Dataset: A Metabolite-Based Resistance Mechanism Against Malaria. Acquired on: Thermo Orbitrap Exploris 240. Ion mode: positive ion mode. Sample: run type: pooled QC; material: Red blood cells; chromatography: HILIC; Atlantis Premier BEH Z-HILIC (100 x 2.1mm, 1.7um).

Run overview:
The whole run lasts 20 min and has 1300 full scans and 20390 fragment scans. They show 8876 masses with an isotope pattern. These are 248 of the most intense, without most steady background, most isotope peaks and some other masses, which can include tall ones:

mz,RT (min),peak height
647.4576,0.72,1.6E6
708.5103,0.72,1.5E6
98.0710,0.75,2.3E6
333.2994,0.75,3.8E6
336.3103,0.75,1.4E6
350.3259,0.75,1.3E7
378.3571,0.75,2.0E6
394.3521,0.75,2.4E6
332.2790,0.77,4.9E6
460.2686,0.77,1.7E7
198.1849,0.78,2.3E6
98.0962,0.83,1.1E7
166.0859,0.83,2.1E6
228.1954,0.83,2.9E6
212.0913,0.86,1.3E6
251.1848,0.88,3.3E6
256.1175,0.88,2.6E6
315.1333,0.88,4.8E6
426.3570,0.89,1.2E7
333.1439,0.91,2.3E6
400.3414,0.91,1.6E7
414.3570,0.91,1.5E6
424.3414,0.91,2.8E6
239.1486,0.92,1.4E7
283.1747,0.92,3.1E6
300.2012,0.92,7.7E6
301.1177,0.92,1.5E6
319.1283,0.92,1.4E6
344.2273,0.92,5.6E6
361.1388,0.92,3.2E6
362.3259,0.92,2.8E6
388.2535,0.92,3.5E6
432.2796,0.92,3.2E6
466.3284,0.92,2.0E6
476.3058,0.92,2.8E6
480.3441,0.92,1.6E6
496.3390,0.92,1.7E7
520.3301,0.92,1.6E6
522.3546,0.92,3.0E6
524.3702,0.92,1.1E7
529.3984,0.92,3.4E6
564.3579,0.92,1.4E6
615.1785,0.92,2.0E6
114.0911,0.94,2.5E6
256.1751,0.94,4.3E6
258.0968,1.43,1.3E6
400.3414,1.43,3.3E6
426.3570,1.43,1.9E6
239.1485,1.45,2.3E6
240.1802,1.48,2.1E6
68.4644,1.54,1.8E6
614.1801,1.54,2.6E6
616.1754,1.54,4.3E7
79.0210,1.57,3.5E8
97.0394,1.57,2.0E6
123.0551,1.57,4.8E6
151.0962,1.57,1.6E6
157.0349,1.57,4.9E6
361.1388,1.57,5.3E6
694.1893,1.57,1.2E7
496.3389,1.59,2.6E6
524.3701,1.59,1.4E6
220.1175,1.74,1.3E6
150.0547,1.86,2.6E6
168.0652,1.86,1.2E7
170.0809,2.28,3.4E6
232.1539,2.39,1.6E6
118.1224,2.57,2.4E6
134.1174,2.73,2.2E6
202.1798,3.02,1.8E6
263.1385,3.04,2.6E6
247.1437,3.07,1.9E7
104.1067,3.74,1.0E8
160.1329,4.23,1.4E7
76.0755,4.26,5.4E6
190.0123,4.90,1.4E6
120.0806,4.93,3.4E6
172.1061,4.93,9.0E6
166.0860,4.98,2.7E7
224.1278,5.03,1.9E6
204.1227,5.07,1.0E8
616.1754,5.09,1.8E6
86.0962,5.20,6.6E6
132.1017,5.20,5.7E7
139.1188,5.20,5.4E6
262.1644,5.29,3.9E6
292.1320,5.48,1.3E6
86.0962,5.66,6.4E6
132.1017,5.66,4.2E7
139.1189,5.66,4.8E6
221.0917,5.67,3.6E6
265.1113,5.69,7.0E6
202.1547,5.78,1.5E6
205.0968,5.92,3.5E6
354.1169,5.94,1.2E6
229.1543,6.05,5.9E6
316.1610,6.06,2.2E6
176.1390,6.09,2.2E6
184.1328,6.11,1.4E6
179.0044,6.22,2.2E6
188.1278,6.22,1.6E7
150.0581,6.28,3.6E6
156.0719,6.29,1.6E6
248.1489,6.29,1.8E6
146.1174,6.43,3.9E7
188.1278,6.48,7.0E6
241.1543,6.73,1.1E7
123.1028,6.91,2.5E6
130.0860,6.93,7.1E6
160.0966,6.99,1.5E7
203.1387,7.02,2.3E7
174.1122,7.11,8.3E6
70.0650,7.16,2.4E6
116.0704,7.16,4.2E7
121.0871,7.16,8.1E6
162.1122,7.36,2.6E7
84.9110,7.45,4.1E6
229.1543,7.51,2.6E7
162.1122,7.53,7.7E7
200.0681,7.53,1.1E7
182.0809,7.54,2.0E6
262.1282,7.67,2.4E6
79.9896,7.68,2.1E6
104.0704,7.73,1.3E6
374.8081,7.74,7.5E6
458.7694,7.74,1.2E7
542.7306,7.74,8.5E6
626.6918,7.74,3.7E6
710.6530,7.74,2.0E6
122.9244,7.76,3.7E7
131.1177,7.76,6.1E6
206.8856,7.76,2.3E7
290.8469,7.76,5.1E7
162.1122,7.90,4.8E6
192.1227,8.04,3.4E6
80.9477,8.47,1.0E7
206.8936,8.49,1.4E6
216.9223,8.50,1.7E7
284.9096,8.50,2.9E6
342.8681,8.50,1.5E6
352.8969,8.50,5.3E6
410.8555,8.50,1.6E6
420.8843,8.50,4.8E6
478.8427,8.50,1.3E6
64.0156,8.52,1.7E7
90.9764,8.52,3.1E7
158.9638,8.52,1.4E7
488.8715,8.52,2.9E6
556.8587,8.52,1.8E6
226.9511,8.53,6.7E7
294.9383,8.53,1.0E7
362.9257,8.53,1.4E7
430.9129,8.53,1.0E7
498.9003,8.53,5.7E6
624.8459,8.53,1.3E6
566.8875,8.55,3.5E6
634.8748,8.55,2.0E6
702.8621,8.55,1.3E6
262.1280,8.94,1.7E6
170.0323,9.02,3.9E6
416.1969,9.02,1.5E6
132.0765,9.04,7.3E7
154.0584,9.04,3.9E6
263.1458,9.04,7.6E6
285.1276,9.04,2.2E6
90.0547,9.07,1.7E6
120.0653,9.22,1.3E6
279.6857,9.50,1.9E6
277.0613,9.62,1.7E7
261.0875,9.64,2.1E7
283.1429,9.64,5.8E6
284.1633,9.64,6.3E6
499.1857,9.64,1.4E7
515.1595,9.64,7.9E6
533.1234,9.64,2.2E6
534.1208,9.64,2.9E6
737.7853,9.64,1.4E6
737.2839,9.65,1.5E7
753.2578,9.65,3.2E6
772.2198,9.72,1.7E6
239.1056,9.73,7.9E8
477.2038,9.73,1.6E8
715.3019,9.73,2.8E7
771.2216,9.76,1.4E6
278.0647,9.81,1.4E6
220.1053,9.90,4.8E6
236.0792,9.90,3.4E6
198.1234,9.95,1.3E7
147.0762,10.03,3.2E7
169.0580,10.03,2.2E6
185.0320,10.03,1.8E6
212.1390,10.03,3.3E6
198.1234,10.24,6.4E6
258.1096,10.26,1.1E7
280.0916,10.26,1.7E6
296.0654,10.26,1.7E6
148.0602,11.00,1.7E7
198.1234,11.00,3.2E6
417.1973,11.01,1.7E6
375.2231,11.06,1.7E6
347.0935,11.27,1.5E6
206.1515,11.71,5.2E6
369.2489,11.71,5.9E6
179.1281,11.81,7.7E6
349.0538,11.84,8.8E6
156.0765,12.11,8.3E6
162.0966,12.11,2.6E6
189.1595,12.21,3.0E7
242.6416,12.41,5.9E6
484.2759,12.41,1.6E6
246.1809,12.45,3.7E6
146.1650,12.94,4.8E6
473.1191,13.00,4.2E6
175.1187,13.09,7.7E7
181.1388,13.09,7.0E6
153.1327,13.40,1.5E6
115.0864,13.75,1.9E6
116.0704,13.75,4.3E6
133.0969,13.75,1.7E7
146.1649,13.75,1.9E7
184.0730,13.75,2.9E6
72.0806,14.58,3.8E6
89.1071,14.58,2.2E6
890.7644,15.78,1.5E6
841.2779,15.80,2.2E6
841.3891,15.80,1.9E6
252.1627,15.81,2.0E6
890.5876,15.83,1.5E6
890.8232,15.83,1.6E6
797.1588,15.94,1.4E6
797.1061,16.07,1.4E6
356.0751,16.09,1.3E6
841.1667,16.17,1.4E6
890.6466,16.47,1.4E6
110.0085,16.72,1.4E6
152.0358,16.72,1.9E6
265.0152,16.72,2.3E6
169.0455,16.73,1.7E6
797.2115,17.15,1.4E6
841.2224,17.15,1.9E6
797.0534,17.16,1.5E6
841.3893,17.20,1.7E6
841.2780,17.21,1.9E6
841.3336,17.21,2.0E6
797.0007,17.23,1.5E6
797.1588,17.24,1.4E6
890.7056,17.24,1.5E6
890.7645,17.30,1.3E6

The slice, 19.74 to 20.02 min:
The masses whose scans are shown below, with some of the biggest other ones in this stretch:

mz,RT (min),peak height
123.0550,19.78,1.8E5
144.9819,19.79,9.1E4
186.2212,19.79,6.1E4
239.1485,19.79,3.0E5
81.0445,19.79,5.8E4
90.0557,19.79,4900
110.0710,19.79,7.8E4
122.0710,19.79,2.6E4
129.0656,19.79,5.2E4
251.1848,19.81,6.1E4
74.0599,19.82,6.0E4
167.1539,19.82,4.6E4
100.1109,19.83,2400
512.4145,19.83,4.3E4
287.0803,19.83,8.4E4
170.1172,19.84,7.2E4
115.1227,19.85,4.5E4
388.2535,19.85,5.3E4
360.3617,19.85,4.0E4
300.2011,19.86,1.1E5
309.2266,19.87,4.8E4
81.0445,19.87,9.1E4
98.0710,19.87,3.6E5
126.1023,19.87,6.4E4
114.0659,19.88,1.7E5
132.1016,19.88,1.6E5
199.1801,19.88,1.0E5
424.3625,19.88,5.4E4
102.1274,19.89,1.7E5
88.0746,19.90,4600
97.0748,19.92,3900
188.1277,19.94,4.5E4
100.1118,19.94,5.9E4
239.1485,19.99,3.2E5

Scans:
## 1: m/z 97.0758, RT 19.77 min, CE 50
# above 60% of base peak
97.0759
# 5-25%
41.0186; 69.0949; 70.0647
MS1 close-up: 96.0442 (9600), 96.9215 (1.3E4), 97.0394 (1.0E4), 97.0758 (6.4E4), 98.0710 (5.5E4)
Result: Ion formula probably C5H9N2+.

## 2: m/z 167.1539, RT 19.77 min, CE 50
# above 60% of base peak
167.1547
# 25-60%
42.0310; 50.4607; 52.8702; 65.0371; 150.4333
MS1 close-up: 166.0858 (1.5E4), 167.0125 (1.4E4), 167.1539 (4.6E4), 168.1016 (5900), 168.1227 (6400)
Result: Ion formula probably C10H19N2+. Another ion of the same compound would help confirm this.

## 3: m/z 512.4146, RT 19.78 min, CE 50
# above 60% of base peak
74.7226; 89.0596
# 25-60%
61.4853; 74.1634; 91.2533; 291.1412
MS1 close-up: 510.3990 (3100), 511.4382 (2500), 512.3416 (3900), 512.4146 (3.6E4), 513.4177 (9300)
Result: Ion formula probably C26H58NO8+. This scan alone may not settle the call. Much of the strong signal is not assigned to this ion.

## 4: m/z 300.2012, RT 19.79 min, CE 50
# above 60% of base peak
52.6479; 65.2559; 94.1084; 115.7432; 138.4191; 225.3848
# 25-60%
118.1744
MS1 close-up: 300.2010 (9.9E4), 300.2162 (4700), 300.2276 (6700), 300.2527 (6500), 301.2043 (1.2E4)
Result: Composition C12H30NO7+; not identified further. This scan alone may not settle the call. Much of the strong signal is not assigned to this ion.

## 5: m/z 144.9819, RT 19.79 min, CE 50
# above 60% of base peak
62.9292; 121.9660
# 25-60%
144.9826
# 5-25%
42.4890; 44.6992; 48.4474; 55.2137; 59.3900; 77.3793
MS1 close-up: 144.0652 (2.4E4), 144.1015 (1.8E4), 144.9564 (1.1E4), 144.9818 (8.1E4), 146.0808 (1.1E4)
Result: Likely inorganic or metal-containing ion.

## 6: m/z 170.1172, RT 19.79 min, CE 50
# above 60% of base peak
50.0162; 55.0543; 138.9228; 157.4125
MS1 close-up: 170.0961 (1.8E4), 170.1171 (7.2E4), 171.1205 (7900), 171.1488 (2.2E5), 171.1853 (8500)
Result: Composition C9H16NO2+; not identified further.

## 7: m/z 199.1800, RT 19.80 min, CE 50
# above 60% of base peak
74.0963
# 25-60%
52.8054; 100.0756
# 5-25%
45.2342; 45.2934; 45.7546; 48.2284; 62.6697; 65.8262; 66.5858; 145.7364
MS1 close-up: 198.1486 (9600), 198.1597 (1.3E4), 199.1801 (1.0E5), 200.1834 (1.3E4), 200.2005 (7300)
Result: Ion C11H23N2O+, likely [M+H]+ of C11H22N2O; structure open. Much of the strong signal is not assigned to this ion.

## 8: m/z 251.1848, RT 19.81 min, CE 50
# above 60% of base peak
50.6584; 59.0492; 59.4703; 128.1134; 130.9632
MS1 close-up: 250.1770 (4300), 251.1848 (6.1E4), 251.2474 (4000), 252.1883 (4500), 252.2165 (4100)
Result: Composition C12H27O5+; not identified further. This scan alone may not settle the call. Much of the strong signal is not assigned to this ion.

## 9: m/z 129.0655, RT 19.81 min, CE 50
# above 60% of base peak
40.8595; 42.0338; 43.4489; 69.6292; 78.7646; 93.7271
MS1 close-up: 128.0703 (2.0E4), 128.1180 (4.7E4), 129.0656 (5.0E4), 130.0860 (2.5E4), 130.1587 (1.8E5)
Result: Composition C5H9N2O2+; not identified further. This scan alone may not settle the call. Much of the strong signal is not assigned to this ion.

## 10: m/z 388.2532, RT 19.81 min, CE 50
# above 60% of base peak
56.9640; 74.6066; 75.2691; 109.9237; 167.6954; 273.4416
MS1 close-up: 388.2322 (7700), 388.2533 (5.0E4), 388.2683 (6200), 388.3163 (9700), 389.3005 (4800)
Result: Ion formula probably C16H38NO9+. This scan alone may not settle the call. Much of the strong signal is not assigned to this ion.

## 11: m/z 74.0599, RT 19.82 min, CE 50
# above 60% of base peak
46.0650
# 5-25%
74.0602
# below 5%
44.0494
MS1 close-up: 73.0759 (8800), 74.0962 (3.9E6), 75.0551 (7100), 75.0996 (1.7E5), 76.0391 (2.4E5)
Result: Ion C3H8NO+, likely [M+H]+ of C3H7NO; structure open. The spectrum may be mixed.
Candidates for C3H7NO [M+H]+, with the chance of each:
- Dimethylformamide, CN(C)C=O, p=0.41
- N-Methylacetamide, CNC(C)=O, p=0.03
- something else, p=0.56
Annotated peaks:
- 44.0494 C2H6N+ (CH2O lost)
- 46.0650 C2H8N+ (CO lost)
- 74.0602 C3H8NO+ precursor

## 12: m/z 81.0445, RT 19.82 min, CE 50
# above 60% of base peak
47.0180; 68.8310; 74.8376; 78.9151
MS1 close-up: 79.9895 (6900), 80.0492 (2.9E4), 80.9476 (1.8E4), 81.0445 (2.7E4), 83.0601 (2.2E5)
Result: Composition C4H5N2+; not identified further. This scan alone may not settle the call. Much of the strong signal is not assigned to this ion.

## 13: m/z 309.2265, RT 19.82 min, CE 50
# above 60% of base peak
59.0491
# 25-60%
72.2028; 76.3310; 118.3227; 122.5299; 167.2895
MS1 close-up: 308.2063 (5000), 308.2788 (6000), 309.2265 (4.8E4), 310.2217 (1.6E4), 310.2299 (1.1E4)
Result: Composition C15H33O6+; not identified further. This scan alone may not settle the call. Much of the strong signal is not assigned to this ion.

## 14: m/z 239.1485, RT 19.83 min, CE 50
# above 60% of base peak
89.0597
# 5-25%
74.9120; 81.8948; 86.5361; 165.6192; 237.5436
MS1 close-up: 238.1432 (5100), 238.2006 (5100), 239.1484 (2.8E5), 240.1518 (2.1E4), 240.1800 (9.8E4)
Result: [M+H]+ of C10H22O6; best candidate, uncertain: pentaethylene glycol, OCCOCCOCCOCCOCCO.
Candidates for C10H22O6 [M+H]+, with the chance of each:
- pentaethylene glycol, OCCOCCOCCOCCOCCO, p=0.52
- something else, p=0.48
Annotated peaks:
- 89.0597 C4H9O2+

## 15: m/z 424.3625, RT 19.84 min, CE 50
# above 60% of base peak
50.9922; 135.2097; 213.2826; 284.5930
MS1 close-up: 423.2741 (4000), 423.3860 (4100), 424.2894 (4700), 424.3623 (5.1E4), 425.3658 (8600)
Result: Ion formula probably C22H50NO6+. This scan alone may not settle the call. Much of the strong signal is not assigned to this ion.

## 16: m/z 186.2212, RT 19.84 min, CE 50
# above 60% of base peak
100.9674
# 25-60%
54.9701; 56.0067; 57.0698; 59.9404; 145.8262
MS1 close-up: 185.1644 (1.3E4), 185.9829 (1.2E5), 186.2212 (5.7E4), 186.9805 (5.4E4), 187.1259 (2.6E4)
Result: Composition C12H28N+; not identified further. This scan alone may not settle the call. Much of the strong signal is not assigned to this ion. The spectrum may be mixed.

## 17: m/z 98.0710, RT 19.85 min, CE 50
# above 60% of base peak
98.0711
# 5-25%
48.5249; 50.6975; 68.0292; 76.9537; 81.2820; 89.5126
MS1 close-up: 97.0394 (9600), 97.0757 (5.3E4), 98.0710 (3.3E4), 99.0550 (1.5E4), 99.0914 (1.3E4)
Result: Composition C4H8N3+; not identified further. This scan alone may not settle the call.

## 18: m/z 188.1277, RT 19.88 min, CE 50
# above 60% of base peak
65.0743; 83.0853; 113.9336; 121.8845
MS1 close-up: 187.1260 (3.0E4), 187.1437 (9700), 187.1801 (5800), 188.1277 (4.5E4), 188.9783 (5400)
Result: Ion formula probably C9H18NO3+. Much of the strong signal is not assigned to this ion.

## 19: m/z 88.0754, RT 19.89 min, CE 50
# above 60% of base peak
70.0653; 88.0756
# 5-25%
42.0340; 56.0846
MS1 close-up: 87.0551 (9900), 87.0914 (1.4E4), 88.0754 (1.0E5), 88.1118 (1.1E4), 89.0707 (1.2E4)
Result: Ion C4H10NO+, likely [M+H]+ of C4H9NO; structure open.
Candidates for C4H9NO [M+H]+, with the chance of each:
- 3-aminobut-3-en-2-ol, C=C(N)C(C)O, p=0.10
- 2-(1-Aziridinyl)ethanol, OCCN1CC1, p=0.05
- (1-methylaziridin-2-yl)methanol, CN1CC1CO, p=0.03
- something else, p=0.82
Annotated peaks:
- 42.0340 C2H4N+ (C2H6O lost)
- 70.0653 C4H8N+ (H2O lost)
- 88.0756 C4H10NO+ precursor

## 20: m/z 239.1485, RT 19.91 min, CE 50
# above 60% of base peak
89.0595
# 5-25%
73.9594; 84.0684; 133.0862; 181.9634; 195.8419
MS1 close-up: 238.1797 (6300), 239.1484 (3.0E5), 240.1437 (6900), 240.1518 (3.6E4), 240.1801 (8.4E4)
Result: [M+H]+ of C10H22O6; best candidate, uncertain: pentaethylene glycol, OCCOCCOCCOCCOCCO.
Candidates for C10H22O6 [M+H]+, with the chance of each:
- pentaethylene glycol, OCCOCCOCCOCCOCCO, p=0.57
- something else, p=0.43
Annotated peaks:
- 89.0595 C4H9O2+
- 133.0862 C6H13O3+

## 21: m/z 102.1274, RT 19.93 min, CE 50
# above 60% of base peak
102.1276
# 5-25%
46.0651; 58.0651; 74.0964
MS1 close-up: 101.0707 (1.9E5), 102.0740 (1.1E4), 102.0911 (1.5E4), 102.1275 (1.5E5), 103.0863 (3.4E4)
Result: [M+H]+ of C6H15N, probably Triethylamine, CCN(CC)CC. Likely class: Organonitrogen compounds.
Candidates for C6H15N [M+H]+, with the chance of each:
- Triethylamine, CCN(CC)CC, p=0.71
- something else, p=0.29
Annotated peaks:
- 46.0651 C2H8N+ (C4H8 lost)
- 58.0651 C3H8N+ (C3H8 lost)
- 74.0964 C4H12N+ (C2H4 lost)
- 102.1276 C6H16N+ precursor

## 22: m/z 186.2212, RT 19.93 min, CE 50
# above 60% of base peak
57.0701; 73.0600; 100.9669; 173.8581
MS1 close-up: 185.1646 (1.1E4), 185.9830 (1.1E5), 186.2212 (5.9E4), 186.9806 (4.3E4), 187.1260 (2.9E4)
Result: Ion formula probably C12H28N+. Much of the strong signal is not assigned to this ion. The spectrum may be mixed.

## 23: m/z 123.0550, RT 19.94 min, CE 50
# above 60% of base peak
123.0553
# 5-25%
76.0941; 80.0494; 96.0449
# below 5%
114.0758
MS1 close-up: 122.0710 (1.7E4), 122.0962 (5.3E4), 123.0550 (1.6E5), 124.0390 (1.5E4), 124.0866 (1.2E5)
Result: Tentatively Isonicotinamide, NC(=O)c1ccncc1 or a related isomer (C6H6N2O, [M+H]+).
Annotated peaks:
- 80.0494 C5H6N+ (HNCO lost)
- 96.0449 C5H6NO+ (HCN lost)
- 123.0553 C6H7N2O+ precursor

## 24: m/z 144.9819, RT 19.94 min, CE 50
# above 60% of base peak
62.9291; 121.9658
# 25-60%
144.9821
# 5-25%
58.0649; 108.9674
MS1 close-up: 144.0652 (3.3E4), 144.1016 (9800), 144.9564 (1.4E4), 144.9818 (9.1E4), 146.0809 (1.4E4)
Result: Likely inorganic or metal-containing ion.

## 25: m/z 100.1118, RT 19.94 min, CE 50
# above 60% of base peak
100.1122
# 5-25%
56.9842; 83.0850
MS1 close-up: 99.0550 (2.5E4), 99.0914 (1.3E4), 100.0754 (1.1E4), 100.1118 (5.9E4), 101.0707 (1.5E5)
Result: Composition C6H14N+; not identified further. This scan alone may not settle the call.
Annotated peaks:
- 83.0850 C6H11+ (NH3 lost)
- 100.1122 C6H14N+ precursor

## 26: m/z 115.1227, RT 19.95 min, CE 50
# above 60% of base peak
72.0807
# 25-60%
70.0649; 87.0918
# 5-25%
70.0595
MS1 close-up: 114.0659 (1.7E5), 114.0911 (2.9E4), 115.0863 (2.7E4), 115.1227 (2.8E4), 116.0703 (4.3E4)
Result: Ion C6H15N2+, likely [M+H]+ of C6H14N2; structure open. The spectrum may be mixed.
Candidates for C6H14N2 [M+H]+, with the chance of each:
- 1,4-Dimethylpiperazine, CN1CCN(C)CC1, p=0.10
- 1-ethylpiperazine, CCN1CCNCC1, p=0.05
- 3-N-ethenylbutane-1,3-diamine, C=CNC(C)CCN, p=0.04
- something else, p=0.81
Annotated peaks:
- 70.0649 C4H8N+ (C2H7N lost)
- 72.0807 C4H10N+ (C2H5N lost)
- 87.0918 C4H11N2+ (C2H4 lost)

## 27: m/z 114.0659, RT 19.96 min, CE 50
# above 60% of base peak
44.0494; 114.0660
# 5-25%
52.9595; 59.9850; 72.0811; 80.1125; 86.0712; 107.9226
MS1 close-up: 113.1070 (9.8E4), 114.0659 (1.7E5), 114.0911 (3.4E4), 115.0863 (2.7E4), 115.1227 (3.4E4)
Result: Ion C4H8N3O+, likely [M+H]+ of C4H7N3O; structure open. This scan alone may not settle the call.
Annotated peaks:
- 44.0494 C2H6N+ (C2H2N2O lost)
- 86.0712 C3H8N3+ (CO lost)
- 114.0660 C4H8N3O+ precursor

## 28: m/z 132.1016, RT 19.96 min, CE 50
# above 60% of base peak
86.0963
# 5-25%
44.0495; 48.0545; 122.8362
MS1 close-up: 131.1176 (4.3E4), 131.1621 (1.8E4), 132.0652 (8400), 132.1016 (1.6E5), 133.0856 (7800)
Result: Ion C6H14NO2+, likely [M+H]+ of C6H13NO2; structure open. Likely class: Carboxylic acids and derivatives.
Candidates for C6H13NO2 [M+H]+, with the chance of each:
- Leucine, CC(C)CC(N)C(=O)O, p=0.30
- something else, p=0.70
Annotated peaks:
- 44.0495 C2H6N+ (C4H8O2 lost)
- 86.0963 C5H12N+ (CH2O2 lost)

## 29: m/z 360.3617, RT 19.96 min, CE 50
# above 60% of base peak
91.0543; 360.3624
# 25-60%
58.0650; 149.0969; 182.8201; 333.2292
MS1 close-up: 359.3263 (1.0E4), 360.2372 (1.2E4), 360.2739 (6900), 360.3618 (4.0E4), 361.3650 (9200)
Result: Tentatively Cetalkonium, CCCCCCCCCCCCCCCC[N+](C)(C)Cc1ccccc1 or a related isomer (C25H46N, [M]+).
Annotated peaks:
- 58.0650 C3H8N+
- 91.0543 C7H7+
- 360.3624 C25H46N+ precursor

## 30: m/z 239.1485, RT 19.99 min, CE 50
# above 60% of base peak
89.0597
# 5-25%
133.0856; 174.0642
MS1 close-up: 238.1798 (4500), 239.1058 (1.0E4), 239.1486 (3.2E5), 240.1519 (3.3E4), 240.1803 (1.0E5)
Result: [M+H]+ of C10H22O6; best candidate, uncertain: pentaethylene glycol, OCCOCCOCCOCCOCCO.
Candidates for C10H22O6 [M+H]+, with the chance of each:
- pentaethylene glycol, OCCOCCOCCOCCOCCO, p=0.59
- something else, p=0.41
Annotated peaks:
- 89.0597 C4H9O2+
- 133.0856 C6H13O3+

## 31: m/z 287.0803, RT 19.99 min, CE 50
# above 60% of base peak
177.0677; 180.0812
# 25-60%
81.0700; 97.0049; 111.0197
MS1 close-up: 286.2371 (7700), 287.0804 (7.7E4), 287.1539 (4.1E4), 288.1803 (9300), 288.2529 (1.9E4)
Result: Ion C9H21O6P2+, likely [M+H]+ of C9H20O6P2; structure open.
Candidates for C9H20O6P2 [M+H]+, with the chance of each:
- CCC1(COP(C)(=O)OC)COP(C)(=O)OC1, p=0.31
- something else, p=0.69
Annotated peaks:
- 81.0700 C6H9+
- 97.0049 CH6O3P+
- 111.0197 C2H8O3P+
- 177.0677 C7H14O3P+

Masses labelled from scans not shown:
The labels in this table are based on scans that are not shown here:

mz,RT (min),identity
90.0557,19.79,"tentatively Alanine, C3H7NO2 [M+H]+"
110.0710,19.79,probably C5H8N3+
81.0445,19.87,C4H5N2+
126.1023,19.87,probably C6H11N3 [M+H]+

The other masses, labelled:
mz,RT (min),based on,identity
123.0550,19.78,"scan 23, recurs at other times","tentatively Isonicotinamide or an isomer, C6H6N2O [M+H]+ (perhaps background, or a peak's tail)"
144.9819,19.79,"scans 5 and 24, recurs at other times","probably an inorganic or metal-containing ion (perhaps background, or a peak's tail)"
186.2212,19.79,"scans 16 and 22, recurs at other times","probably C12H28N+ (the spectrum may be mixed) (perhaps background, or a peak's tail)"
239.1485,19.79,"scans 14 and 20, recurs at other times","tentatively pentaethylene glycol, C10H22O6 [M+H]+, usually a lab contaminant (perhaps background, or a peak's tail)"
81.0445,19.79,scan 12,probably C4H5N2+ (the spectrum may be mixed)
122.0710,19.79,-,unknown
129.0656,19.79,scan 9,probably C5H9N2O2+ (the spectrum may be mixed)
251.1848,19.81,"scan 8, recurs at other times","probably C12H27O5+ (the spectrum may be mixed) (perhaps background, or a peak's tail)"
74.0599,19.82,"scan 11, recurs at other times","probably C3H7NO [M+H]+ (the spectrum may be mixed) (perhaps background, or a peak's tail)"
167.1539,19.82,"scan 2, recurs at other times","tentatively C10H19N2+ (perhaps background, or a peak's tail)"
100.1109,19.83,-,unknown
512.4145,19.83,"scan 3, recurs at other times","tentatively C26H58NO8+ (the spectrum may be mixed) (perhaps background, or a peak's tail)"
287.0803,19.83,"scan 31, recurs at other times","probably C9H20O6P2 [M+H]+ (perhaps background, or a peak's tail)"
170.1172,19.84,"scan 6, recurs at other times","probably C9H16NO2+ (perhaps background, or a peak's tail)"
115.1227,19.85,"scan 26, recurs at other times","probably C6H14N2 [M+H]+ (the spectrum may be mixed) (perhaps background, or a peak's tail)"
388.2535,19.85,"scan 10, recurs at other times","tentatively C16H38NO9+ (the spectrum may be mixed) (perhaps background, or a peak's tail)"
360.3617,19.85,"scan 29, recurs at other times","tentatively Cetalkonium or an isomer, C25H46N [M]+, usually a lab contaminant (perhaps background, or a peak's tail)"
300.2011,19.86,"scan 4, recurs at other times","probably C12H30NO7+ (the spectrum may be mixed) (perhaps background, or a peak's tail)"
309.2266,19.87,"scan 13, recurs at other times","probably C15H33O6+ (the spectrum may be mixed) (perhaps background, or a peak's tail)"
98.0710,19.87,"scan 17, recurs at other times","probably C4H8N3+ (perhaps background, or a peak's tail)"
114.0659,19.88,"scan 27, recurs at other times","probably C4H7N3O [M+H]+ (perhaps background, or a peak's tail)"
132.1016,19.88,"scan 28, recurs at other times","probably C6H13NO2 [M+H]+ (perhaps background, or a peak's tail)"
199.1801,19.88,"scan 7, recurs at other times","probably C11H22N2O [M+H]+ (the spectrum may be mixed) (perhaps background, or a peak's tail)"
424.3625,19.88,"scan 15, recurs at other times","tentatively C22H50NO6+ (the spectrum may be mixed) (perhaps background, or a peak's tail)"
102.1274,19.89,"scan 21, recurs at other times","likely Triethylamine, C6H15N [M+H]+, usually a lab contaminant (perhaps background, or a peak's tail)"
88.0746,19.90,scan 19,probably C4H9NO [M+H]+
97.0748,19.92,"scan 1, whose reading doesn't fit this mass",unknown
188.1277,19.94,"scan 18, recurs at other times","tentatively C9H18NO3+ (the spectrum may be mixed) (perhaps background, or a peak's tail)"
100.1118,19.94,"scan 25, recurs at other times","probably C6H14N+ (perhaps background, or a peak's tail)"
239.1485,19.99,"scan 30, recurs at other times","tentatively pentaethylene glycol, C10H22O6 [M+H]+, usually a lab contaminant (perhaps background, or a peak's tail)"